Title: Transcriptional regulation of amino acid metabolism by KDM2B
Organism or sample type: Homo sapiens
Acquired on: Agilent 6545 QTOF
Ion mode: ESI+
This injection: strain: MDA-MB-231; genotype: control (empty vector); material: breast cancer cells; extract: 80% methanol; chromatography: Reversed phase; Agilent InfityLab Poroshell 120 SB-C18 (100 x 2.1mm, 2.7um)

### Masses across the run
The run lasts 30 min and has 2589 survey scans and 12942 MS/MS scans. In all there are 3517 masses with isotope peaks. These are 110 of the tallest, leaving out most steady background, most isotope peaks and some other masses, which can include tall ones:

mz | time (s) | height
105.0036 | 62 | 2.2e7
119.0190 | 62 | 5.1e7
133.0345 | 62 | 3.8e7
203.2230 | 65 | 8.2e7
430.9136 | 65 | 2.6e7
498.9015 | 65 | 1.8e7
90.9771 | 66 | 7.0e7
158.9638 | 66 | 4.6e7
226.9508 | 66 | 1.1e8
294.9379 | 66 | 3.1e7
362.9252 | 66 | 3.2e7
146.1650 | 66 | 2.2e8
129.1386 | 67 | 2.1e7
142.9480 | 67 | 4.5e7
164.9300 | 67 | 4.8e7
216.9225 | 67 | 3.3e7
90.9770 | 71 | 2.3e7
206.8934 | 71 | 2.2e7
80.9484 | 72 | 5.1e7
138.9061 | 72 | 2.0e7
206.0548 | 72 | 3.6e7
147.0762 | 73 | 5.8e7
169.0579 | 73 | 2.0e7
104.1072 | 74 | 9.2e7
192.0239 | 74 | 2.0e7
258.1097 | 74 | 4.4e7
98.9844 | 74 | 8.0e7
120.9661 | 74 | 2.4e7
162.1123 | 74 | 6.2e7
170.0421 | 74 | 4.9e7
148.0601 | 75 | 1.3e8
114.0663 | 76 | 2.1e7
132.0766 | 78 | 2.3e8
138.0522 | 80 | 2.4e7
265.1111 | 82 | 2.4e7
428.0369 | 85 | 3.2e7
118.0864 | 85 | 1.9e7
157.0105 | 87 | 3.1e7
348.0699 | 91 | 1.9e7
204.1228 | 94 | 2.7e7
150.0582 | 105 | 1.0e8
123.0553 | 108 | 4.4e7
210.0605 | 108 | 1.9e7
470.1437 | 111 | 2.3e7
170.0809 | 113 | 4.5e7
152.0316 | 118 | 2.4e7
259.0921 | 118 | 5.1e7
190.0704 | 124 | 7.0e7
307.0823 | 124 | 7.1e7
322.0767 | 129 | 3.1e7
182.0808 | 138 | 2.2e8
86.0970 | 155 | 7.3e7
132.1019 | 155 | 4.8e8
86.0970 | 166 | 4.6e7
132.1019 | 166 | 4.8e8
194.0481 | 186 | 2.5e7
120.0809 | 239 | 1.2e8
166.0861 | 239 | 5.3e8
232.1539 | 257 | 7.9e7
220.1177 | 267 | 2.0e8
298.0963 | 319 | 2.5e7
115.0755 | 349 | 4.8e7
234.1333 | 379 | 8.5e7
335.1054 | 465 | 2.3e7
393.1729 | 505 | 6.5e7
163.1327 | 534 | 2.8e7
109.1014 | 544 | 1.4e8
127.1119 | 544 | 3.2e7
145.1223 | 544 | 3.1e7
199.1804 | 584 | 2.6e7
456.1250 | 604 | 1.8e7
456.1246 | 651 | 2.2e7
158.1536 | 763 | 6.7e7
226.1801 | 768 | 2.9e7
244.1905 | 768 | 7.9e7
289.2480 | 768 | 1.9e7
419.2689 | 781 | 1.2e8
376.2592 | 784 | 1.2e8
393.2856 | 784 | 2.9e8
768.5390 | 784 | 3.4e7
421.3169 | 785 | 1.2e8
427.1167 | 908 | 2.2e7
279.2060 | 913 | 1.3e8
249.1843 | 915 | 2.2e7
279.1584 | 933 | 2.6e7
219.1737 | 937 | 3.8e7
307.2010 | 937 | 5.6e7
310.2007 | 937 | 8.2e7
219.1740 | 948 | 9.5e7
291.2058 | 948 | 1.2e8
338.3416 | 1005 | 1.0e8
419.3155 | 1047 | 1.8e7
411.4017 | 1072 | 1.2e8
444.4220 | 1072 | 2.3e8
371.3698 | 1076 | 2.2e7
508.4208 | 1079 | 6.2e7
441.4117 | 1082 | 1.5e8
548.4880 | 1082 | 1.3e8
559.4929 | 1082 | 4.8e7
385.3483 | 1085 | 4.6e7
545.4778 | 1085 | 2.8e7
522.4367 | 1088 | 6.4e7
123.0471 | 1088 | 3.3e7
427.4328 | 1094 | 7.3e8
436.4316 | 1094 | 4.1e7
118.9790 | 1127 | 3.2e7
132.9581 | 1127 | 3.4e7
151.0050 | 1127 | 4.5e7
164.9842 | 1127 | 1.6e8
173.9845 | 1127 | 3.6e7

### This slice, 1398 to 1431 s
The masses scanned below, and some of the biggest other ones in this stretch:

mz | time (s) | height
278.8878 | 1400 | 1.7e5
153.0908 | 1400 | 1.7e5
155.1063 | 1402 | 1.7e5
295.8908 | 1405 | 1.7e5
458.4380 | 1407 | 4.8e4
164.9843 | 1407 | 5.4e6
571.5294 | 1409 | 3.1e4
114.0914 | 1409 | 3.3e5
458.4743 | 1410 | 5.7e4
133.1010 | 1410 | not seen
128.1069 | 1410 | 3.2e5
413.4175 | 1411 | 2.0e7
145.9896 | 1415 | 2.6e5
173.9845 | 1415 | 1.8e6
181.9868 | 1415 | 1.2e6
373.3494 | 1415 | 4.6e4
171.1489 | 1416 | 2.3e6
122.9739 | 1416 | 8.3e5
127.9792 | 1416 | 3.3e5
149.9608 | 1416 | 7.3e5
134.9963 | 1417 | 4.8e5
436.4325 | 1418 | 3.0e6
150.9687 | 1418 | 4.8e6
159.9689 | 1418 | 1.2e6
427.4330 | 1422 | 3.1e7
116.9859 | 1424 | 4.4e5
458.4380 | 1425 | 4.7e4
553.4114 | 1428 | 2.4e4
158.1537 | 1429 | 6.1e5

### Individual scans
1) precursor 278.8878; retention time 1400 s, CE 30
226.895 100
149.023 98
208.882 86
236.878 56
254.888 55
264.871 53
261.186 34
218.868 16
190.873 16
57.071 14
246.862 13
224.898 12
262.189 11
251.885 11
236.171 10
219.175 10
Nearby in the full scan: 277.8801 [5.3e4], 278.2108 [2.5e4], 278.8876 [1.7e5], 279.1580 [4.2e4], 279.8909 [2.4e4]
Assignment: Likely inorganic or metal-containing ion.

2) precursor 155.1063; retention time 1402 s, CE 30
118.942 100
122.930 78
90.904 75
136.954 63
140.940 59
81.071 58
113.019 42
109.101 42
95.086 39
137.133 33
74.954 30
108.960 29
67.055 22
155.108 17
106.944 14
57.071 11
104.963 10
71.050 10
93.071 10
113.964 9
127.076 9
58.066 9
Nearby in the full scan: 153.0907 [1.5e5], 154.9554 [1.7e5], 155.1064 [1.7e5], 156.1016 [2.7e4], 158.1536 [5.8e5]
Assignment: C9H15O2+; most likely C9H14O2 as [M+H]+. No structure assigned. Some main peaks are unassigned, so the spectrum may be mixed.

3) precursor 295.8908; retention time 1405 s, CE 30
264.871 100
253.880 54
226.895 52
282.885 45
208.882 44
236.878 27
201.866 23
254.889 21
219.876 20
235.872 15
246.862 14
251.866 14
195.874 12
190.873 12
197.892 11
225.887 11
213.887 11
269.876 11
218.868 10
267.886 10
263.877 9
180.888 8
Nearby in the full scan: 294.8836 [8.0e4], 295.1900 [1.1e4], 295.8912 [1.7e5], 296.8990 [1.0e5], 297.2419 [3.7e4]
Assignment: Likely inorganic or metal-containing ion.

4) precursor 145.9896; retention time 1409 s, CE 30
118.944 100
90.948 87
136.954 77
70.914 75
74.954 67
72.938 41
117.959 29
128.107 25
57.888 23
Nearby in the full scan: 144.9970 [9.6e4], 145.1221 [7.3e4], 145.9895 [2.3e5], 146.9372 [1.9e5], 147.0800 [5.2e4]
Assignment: Likely inorganic or metal-containing ion.

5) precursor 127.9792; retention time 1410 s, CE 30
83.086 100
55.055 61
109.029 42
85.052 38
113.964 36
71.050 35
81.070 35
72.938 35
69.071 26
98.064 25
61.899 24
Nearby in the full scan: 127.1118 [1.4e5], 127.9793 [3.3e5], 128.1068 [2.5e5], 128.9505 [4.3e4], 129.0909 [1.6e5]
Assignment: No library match. No confident formula.

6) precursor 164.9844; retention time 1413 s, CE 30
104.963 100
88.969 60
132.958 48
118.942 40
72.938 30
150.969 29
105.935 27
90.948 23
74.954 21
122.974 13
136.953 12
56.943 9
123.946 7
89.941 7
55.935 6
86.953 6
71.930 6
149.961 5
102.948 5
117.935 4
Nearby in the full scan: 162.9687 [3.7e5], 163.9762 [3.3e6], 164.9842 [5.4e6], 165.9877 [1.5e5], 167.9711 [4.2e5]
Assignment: Likely inorganic or metal-containing ion.

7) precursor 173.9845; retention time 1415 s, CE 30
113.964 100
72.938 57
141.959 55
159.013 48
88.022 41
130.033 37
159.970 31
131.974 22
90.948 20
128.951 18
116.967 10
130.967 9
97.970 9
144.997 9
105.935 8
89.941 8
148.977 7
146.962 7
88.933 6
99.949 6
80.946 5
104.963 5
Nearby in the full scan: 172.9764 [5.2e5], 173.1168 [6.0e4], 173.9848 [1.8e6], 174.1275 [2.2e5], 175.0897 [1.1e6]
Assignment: Likely inorganic or metal-containing ion.

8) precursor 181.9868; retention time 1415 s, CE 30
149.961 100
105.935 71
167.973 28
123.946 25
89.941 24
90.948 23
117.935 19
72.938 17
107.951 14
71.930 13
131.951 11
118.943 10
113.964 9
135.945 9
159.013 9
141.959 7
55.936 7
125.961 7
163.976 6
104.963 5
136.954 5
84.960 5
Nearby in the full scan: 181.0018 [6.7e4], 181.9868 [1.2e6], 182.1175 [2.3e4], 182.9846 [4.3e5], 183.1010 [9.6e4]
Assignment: Likely inorganic or metal-containing ion.

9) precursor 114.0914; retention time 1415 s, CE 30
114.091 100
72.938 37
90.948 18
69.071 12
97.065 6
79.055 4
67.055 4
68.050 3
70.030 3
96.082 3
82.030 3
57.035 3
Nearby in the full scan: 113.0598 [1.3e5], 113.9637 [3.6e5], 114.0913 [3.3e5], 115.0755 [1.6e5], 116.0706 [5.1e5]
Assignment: Tentative composition C6H12NO+. The spectrum may be mixed.

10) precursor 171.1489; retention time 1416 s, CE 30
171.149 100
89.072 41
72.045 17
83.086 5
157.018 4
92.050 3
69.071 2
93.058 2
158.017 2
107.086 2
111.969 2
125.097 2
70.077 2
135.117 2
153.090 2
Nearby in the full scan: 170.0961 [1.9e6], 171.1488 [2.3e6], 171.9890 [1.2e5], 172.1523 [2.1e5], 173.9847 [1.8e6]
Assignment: Tentatively 3-Cyclohexyl-1,1-dimethylurea, CN(C)C(=O)NC1CCCCC1 (C9H18N2O, [M+H]+).
Candidates for C9H18N2O [M+H]+, with the chance of each:
  3-Cyclohexyl-1,1-dimethylurea, CN(C)C(=O)NC1CCCCC1: 63%
  other: 37%

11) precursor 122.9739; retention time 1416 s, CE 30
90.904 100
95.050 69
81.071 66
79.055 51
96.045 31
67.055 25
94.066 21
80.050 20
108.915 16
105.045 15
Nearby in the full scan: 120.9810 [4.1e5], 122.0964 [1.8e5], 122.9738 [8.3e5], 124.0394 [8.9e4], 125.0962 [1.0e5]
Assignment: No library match. No confident formula.

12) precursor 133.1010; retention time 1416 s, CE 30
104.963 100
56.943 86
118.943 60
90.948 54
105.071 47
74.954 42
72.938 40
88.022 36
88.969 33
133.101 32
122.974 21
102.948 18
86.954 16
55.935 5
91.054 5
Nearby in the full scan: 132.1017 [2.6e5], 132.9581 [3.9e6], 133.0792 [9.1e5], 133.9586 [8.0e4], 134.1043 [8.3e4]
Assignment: Likely inorganic or metal-containing ion.

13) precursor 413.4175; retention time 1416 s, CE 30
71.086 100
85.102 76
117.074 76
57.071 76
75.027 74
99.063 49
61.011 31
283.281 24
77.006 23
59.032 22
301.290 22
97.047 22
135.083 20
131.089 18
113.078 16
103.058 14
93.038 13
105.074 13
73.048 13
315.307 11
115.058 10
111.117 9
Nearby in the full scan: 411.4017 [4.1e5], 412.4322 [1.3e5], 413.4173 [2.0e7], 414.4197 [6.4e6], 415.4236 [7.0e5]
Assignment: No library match. No confident formula. Low-mass fragments fit 111.117 C8H15+, 85.102 C6H13+, 71.086 C5H11+.

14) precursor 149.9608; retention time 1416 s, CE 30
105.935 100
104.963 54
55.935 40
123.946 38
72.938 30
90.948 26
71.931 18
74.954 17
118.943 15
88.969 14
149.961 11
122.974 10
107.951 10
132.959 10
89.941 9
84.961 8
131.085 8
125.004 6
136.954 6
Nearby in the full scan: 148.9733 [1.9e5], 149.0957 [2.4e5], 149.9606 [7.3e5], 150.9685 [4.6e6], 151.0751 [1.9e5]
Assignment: Likely inorganic or metal-containing ion.

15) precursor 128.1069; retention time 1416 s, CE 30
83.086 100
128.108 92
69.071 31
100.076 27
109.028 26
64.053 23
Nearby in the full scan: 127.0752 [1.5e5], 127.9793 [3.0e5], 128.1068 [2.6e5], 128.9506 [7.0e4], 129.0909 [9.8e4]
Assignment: C7H14NO+; most likely C7H13NO as [M+H]+. No structure assigned. The spectrum may be mixed.
Candidates for C7H13NO [M+H]+, with the chance of each:
  N-Cyclohexylformamide, O=CNC1CCCCC1: 48%
  Cyclohexanecarboxamide, NC(=O)C1CCCCC1: 19%
  2,2-dimethylcyclobutane-1-carboxamide, CC1(C)CCC1C(N)=O: 10%
  other: 23%

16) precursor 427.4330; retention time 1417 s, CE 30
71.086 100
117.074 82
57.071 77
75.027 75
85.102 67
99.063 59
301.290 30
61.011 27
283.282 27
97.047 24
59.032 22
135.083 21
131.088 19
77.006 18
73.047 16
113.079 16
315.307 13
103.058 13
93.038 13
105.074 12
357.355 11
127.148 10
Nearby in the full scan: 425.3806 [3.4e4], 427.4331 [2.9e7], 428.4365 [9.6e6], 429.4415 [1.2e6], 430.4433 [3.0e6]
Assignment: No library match. No confident formula. Low-mass fragments fit 85.102 C6H13+, 71.086 C5H11+.

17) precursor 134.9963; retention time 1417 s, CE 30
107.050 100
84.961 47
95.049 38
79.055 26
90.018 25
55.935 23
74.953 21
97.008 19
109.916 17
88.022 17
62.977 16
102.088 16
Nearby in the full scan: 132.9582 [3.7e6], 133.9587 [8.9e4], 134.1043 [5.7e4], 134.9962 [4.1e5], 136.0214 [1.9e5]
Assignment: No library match. No confident formula.

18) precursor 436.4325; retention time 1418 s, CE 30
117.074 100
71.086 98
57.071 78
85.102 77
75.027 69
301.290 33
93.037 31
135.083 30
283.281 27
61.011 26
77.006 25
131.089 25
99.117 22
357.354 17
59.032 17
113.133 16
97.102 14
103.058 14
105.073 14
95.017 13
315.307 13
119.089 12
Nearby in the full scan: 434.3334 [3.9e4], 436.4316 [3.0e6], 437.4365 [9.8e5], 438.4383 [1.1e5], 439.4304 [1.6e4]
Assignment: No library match. No confident formula. Low-mass fragments fit 113.133 C8H17+, 99.117 C7H15+, 97.102 C7H13+, 85.102 C6H13+, 71.086 C5H11+.

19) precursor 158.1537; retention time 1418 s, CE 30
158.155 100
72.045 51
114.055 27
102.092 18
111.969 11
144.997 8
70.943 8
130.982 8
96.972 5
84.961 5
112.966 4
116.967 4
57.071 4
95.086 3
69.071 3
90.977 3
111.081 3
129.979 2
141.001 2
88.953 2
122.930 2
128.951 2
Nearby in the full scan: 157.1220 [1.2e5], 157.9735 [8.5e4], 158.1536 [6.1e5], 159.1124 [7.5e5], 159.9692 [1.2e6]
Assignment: C9H20NO+; most likely C9H19NO as [M+H]+. No structure assigned.

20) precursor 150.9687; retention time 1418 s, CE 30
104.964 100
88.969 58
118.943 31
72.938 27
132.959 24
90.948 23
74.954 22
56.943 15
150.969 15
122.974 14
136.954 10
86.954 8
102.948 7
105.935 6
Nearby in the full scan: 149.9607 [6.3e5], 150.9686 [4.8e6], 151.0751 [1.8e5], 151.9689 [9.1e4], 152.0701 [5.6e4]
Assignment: Likely inorganic or metal-containing ion.

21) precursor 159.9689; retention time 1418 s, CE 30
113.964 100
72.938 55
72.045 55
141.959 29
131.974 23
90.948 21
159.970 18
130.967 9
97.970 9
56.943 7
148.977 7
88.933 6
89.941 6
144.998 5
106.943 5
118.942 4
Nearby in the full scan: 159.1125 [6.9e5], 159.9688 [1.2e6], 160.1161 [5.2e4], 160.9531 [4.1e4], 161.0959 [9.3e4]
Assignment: Likely inorganic or metal-containing ion.

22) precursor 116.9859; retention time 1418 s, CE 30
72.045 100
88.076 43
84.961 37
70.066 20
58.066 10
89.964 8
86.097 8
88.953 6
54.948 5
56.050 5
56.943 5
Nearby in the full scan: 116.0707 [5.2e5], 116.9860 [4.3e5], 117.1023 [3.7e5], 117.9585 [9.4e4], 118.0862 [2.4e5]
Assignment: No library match. No confident formula. Precursor loses CH4O to 84.961.

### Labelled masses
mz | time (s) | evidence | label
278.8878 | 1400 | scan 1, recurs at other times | probably an inorganic or metal-containing ion (perhaps background, or a peak's tail)
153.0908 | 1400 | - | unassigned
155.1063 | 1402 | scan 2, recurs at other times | probably C9H14O2 [M+H]+ (the spectrum may be mixed) (perhaps background, or a peak's tail)
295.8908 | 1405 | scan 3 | probably an inorganic or metal-containing ion
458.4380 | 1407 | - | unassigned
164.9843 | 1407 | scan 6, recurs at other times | probably an inorganic or metal-containing ion (perhaps background, or a peak's tail)
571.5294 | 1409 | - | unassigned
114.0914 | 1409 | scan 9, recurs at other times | tentatively C6H12NO+ (the spectrum may be mixed) (perhaps background, or a peak's tail)
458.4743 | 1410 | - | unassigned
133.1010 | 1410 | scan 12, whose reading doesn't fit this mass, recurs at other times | unassigned (perhaps background, or a peak's tail)
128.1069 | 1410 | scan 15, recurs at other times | probably C7H13NO [M+H]+ (the spectrum may be mixed) (perhaps background, or a peak's tail)
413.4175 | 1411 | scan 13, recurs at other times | unassigned (perhaps background, or a peak's tail)
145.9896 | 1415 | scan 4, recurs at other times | probably an inorganic or metal-containing ion (perhaps background, or a peak's tail)
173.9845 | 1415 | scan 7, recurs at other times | probably an inorganic or metal-containing ion (perhaps background, or a peak's tail)
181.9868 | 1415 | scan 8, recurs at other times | probably an inorganic or metal-containing ion (perhaps background, or a peak's tail)
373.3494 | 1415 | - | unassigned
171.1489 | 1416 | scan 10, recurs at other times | tentatively 3-Cyclohexyl-1,1-dimethylurea, C9H18N2O [M+H]+ (perhaps background, or a peak's tail)
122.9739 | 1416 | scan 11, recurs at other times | unassigned (perhaps background, or a peak's tail)
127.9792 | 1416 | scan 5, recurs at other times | unassigned (perhaps background, or a peak's tail)
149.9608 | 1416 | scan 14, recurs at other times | probably an inorganic or metal-containing ion (perhaps background, or a peak's tail)
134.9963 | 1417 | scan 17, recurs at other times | unassigned (perhaps background, or a peak's tail)
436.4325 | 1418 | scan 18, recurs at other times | unassigned (perhaps background, or a peak's tail)
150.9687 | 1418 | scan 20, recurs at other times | probably an inorganic or metal-containing ion (perhaps background, or a peak's tail)
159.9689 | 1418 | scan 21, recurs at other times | probably an inorganic or metal-containing ion (perhaps background, or a peak's tail)
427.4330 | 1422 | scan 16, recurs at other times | unassigned (perhaps background, or a peak's tail)
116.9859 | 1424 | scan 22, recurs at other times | unassigned (perhaps background, or a peak's tail)
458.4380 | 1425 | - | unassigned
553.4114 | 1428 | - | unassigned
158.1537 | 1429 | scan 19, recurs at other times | probably C9H19NO [M+H]+ (perhaps background, or a peak's tail)